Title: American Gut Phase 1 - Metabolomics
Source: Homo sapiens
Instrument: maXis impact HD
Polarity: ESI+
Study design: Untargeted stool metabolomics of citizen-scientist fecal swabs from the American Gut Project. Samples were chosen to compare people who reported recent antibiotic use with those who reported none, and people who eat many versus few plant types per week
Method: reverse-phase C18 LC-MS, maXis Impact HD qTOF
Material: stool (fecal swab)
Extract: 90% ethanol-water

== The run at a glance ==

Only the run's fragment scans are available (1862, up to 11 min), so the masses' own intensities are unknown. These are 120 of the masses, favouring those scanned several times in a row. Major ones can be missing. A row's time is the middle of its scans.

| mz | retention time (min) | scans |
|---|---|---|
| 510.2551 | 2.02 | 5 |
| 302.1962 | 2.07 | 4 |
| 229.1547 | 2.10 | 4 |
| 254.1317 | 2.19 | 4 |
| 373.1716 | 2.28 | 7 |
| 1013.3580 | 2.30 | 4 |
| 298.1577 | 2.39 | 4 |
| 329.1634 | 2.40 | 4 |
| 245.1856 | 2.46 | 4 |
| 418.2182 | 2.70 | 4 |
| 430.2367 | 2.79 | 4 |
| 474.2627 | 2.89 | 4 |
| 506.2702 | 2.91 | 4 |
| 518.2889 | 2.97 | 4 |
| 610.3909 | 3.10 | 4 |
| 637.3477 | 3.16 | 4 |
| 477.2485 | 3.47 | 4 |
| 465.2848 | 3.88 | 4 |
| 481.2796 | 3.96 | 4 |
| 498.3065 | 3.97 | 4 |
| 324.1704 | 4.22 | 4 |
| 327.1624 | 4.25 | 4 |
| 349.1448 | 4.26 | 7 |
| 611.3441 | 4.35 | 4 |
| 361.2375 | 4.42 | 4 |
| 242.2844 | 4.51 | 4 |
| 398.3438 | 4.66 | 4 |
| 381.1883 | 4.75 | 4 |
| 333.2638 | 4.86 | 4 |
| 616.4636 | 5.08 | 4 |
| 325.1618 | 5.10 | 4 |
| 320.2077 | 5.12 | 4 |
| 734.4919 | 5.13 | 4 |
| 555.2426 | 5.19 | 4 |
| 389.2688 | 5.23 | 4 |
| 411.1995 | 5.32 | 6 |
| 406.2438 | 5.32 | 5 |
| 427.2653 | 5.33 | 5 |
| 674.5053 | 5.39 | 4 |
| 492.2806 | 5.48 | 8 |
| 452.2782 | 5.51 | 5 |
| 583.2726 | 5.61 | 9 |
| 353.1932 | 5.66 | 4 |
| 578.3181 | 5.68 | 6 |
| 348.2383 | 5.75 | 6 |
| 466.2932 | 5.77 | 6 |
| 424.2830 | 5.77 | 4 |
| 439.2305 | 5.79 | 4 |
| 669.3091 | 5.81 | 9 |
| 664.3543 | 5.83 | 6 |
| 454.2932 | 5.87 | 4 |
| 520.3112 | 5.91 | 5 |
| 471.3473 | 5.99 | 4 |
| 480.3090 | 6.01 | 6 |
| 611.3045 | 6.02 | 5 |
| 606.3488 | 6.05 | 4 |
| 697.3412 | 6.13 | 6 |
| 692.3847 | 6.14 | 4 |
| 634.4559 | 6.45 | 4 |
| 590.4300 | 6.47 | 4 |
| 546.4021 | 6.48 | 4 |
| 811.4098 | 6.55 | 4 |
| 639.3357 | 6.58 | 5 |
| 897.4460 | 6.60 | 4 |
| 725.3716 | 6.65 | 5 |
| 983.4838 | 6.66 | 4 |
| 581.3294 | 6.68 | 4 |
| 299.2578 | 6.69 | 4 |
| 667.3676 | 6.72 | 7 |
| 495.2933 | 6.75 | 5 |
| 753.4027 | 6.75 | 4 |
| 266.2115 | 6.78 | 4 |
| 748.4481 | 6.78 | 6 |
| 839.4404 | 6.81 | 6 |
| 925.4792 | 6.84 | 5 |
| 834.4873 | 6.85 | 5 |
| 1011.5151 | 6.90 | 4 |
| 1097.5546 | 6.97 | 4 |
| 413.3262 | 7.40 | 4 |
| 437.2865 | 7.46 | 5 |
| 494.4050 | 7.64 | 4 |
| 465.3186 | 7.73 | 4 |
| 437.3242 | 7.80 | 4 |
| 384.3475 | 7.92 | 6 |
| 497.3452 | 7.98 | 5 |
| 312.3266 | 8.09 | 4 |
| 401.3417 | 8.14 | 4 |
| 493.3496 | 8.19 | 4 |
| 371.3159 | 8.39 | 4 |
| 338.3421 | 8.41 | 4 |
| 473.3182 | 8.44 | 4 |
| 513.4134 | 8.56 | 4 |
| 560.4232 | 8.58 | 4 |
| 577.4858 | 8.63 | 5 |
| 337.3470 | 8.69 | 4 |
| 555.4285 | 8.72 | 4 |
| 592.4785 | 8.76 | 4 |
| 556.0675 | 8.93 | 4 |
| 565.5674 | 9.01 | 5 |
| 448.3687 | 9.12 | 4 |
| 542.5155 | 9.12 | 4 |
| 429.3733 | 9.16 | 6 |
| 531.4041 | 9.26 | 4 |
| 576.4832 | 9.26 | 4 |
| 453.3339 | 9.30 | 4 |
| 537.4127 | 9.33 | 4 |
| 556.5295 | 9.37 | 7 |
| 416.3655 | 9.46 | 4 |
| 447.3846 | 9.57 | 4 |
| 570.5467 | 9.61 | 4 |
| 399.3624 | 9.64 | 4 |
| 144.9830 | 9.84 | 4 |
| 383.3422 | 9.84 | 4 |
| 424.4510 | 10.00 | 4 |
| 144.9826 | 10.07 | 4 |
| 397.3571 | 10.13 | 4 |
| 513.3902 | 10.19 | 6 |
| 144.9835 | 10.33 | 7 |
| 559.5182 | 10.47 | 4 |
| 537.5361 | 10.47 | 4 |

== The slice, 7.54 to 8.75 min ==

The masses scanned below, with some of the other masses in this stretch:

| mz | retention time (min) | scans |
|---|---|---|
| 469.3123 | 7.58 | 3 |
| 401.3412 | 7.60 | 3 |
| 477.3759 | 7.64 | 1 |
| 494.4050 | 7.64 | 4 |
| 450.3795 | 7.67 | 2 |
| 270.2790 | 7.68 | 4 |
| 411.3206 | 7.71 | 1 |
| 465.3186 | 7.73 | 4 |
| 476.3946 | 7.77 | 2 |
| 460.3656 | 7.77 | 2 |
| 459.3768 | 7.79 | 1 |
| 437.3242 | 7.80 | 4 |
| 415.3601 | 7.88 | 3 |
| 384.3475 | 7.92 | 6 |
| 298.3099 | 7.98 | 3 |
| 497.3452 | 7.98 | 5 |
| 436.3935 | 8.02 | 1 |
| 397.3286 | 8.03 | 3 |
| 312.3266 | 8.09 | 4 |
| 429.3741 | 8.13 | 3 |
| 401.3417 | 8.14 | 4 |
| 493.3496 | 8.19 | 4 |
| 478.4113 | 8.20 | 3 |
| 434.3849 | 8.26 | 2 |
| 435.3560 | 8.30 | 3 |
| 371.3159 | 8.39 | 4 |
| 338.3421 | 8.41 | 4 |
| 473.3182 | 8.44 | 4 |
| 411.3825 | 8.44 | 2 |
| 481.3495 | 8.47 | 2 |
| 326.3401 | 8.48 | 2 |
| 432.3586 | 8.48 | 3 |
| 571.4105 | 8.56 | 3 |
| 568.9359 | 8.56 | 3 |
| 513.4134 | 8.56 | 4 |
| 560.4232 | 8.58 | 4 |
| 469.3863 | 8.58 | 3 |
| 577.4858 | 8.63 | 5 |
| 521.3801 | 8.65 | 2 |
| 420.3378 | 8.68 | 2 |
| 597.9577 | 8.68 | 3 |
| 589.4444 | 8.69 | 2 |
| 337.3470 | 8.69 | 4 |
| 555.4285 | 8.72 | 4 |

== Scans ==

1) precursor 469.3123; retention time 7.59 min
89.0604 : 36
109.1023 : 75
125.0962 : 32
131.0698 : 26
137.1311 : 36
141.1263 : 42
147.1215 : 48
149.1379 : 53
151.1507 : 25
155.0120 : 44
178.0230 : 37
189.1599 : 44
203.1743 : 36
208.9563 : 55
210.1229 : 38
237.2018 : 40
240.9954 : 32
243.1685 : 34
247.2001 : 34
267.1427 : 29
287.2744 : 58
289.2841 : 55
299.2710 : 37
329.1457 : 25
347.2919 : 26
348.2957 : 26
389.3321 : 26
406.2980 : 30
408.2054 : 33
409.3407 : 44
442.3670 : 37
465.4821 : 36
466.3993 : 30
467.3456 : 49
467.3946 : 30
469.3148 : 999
Ion formula probably C24H46NaO7+. Another ion of the same compound would help confirm this.

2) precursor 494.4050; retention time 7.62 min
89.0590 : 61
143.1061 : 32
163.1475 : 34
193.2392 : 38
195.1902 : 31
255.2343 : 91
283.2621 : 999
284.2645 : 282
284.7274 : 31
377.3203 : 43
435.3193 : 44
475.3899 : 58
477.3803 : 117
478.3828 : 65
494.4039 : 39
The ion is C26H56NO7+. Some main peaks are unassigned, so the spectrum may be mixed.

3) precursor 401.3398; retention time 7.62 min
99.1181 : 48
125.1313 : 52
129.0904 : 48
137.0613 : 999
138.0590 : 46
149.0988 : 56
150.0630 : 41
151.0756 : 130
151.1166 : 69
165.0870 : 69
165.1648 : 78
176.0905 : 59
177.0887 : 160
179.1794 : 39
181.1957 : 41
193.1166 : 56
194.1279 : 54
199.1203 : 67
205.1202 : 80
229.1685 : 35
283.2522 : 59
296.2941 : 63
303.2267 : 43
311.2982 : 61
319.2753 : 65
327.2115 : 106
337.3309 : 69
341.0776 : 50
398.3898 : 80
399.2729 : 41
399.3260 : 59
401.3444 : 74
The ion is C27H45O2+. This scan alone may not settle the call. Some main peaks are unassigned, so the spectrum may be mixed.

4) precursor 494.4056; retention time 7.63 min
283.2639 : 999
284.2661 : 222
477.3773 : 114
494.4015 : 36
The ion is C26H56NO7+. Some main peaks are unassigned, so the spectrum may be mixed.

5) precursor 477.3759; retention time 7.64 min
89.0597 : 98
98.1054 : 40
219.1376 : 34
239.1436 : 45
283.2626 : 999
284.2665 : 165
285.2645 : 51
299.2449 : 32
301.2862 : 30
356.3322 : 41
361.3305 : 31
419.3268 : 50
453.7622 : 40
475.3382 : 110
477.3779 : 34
Ion formula probably C26H53O7+. This scan alone may not settle the call. Estimated probability 0.56.
Ranked candidates for C26H52O7 [M+H]+: CCCCCCCCCCCCCCCC(=O)OCCOCCOCCOCCOCCO, p=35%; none of these, p=65%
Peak assignments: 477.3779 C26H53O7+ (precursor); 283.2626 C18H35O2+

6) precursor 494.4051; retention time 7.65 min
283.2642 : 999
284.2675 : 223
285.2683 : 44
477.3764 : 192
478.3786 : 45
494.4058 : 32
The ion is C26H56NO7+. Some main peaks are unassigned, so the spectrum may be mixed.

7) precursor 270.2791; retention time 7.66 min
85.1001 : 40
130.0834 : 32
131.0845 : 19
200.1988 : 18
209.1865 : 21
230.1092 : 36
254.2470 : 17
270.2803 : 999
Ion formula probably C17H36NO+.

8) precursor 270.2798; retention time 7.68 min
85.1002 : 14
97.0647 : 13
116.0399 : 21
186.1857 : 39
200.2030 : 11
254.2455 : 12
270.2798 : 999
Ion formula probably C17H36NO+. Estimated probability 0.87.
Ranked candidates for C17H35NO [M+H]+: N-hexylundecanamide, CCCCCCCCCCC(=O)NCCCCCC, p=11%; none of these, p=89%
Peak assignments: 270.2798 C17H36NO+ (precursor); 186.1857 C11H24NO+ loss of C6H12; 97.0647 C6H9O+; 85.1002 C6H13+

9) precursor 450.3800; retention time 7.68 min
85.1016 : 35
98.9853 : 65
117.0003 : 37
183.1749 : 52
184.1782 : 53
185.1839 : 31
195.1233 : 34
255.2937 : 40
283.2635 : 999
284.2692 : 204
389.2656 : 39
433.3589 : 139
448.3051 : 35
The ion is C24H52NO6+. Some main peaks are unassigned, so the spectrum may be mixed.

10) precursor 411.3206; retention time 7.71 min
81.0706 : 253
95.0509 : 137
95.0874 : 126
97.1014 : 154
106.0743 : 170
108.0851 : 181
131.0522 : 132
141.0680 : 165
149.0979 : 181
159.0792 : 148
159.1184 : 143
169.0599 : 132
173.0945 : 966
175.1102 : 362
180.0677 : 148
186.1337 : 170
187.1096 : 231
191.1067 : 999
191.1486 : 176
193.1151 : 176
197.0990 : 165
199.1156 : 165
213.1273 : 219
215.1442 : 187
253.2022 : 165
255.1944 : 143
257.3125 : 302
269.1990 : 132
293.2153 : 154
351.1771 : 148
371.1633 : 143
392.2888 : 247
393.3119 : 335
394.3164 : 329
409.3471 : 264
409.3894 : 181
Fragments with one fitting formula: 169.0599 C7H9N2O3+, 97.1014 C7H13+, 81.0706 C6H9+.

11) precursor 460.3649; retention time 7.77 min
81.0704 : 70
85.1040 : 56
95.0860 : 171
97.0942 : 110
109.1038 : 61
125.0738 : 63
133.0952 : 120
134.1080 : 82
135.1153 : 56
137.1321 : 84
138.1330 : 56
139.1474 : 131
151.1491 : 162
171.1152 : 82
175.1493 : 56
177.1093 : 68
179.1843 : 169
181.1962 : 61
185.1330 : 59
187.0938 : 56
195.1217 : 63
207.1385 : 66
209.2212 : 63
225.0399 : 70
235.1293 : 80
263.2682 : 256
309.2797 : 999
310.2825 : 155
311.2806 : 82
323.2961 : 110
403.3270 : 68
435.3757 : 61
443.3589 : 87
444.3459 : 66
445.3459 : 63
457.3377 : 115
Fragments with one fitting formula: 139.1474 C10H19+, 137.1321 C10H17+, 95.0860 C7H11+, 81.0704 C6H9+. Formula candidates: C25H50NO6+ 0.14.

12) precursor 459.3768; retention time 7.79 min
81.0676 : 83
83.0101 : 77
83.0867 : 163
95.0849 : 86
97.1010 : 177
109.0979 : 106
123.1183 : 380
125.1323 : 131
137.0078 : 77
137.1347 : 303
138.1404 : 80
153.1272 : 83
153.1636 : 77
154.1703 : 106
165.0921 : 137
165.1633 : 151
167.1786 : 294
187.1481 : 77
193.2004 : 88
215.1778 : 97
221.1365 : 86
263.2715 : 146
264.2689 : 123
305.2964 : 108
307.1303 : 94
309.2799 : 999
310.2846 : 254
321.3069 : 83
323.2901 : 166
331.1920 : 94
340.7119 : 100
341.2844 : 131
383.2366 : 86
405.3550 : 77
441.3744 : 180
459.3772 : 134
Fragments with one fitting formula: 167.1786 C12H23+, 165.1633 C12H21+, 153.1636 C11H21+, 125.1323 C9H17+, 97.1010 C7H13+, 95.0849 C7H11+.

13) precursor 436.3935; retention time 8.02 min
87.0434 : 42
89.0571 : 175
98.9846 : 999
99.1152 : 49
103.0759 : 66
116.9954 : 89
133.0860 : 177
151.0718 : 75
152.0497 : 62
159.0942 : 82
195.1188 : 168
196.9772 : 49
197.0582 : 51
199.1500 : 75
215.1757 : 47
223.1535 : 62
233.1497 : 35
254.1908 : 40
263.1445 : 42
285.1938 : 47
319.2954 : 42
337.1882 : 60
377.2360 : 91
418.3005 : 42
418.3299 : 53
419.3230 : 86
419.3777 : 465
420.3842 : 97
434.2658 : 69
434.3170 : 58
Fragments with one fitting formula: 103.0759 C5H11O2+.

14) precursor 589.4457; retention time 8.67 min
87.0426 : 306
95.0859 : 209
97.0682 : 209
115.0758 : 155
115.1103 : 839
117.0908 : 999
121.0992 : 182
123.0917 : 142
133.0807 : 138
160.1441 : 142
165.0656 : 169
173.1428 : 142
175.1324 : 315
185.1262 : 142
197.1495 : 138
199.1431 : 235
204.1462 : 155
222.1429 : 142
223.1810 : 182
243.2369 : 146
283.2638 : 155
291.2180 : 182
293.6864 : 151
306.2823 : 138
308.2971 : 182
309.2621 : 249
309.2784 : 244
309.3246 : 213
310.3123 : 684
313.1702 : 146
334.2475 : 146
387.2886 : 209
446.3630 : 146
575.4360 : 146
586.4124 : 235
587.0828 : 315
Ion formula probably C36H61O6+. This scan alone may not settle the call. Some main peaks are unassigned, so the spectrum may be mixed.

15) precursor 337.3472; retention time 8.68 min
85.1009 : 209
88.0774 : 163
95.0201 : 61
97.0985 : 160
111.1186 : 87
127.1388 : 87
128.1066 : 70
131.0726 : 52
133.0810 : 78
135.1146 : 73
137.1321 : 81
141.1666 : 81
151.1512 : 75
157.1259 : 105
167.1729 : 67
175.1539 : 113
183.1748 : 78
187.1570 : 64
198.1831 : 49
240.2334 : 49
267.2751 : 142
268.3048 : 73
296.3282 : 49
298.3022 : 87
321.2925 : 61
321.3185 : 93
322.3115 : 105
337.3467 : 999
Ion formula probably C23H45O+. This scan alone may not settle the call.

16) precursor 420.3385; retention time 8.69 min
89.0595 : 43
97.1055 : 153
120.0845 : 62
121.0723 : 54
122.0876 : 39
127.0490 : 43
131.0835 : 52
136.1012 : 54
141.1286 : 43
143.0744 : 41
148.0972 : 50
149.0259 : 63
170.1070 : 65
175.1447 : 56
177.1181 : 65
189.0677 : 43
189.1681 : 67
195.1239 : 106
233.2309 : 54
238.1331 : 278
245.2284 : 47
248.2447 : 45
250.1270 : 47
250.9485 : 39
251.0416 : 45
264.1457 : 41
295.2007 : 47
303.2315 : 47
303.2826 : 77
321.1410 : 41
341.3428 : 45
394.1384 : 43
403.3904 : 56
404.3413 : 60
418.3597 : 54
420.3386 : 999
Fragments with one fitting formula: 148.0972 C6H14NO3+, 89.0595 C4H9O2+.

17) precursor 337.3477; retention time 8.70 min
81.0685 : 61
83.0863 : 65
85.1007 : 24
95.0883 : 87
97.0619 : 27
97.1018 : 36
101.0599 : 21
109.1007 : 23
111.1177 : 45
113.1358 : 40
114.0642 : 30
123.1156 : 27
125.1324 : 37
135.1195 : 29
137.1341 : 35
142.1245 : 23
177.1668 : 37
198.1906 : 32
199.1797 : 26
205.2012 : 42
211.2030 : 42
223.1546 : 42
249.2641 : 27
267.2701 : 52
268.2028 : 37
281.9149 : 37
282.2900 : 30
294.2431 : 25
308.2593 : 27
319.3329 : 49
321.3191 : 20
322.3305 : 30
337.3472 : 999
Ion formula probably C23H45O+. This scan alone may not settle the call.

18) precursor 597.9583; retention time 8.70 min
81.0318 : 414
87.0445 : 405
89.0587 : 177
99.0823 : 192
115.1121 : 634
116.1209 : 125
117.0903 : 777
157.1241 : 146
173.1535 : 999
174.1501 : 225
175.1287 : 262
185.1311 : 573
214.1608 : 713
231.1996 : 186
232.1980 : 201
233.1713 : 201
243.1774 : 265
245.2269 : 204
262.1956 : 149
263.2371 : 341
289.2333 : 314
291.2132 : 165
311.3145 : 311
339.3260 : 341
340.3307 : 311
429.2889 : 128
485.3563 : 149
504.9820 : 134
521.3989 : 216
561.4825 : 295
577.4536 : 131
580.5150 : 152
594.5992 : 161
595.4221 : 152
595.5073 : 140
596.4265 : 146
Fragments with one fitting formula: 115.1121 C7H15O+, 89.0587 C4H9O2+, 87.0445 C4H7O2+.

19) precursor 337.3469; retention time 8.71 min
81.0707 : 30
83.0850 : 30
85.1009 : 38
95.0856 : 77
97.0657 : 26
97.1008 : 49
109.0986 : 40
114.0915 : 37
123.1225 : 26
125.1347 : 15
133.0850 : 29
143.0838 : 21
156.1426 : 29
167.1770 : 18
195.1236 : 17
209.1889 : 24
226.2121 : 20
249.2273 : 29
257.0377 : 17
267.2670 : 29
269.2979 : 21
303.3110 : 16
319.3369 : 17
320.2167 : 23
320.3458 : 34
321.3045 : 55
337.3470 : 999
Ion formula probably C23H45O+.

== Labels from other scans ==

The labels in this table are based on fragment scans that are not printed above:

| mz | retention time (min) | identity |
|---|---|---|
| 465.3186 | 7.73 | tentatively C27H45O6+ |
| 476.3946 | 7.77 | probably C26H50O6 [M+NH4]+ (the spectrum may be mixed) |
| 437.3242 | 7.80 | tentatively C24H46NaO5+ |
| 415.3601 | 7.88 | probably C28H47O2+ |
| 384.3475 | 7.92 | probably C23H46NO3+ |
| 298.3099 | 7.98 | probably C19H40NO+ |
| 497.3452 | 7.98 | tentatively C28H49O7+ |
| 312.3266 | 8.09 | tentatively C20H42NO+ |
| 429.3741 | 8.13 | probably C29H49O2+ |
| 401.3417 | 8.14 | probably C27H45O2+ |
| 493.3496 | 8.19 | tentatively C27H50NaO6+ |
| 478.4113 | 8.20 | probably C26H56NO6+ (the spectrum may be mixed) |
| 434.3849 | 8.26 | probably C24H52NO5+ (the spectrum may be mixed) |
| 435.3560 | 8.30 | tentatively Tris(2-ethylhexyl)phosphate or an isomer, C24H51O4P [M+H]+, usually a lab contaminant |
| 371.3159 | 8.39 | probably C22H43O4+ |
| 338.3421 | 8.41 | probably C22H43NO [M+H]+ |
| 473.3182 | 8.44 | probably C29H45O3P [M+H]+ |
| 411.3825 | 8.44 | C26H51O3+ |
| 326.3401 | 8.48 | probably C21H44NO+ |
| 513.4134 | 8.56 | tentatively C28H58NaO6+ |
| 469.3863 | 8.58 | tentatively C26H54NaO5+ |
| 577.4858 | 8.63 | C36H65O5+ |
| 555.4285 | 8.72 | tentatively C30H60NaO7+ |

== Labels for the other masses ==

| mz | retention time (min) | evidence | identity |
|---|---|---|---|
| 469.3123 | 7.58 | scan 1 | tentatively C24H46NaO7+ |
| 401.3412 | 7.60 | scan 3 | probably C27H45O2+ (the spectrum may be mixed) |
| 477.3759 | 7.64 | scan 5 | tentatively C26H53O7+ |
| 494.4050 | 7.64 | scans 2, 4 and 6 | probably C26H56NO7+ (the spectrum may be mixed) |
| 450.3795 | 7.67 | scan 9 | probably C24H52NO6+ (the spectrum may be mixed) |
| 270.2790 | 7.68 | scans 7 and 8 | tentatively C17H36NO+ |
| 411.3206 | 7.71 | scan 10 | unknown |
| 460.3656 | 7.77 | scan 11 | unknown |
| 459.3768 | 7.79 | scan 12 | unknown |
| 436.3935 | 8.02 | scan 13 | unknown |
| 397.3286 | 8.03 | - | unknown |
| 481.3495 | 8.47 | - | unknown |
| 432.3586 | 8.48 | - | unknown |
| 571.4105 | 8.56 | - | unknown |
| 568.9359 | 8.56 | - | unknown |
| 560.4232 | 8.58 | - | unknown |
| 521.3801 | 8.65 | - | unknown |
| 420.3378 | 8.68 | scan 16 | unknown |
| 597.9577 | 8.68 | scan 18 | unknown |
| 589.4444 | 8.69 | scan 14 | tentatively C36H61O6+ (the spectrum may be mixed) |
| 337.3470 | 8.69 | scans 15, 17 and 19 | tentatively C23H45O+ |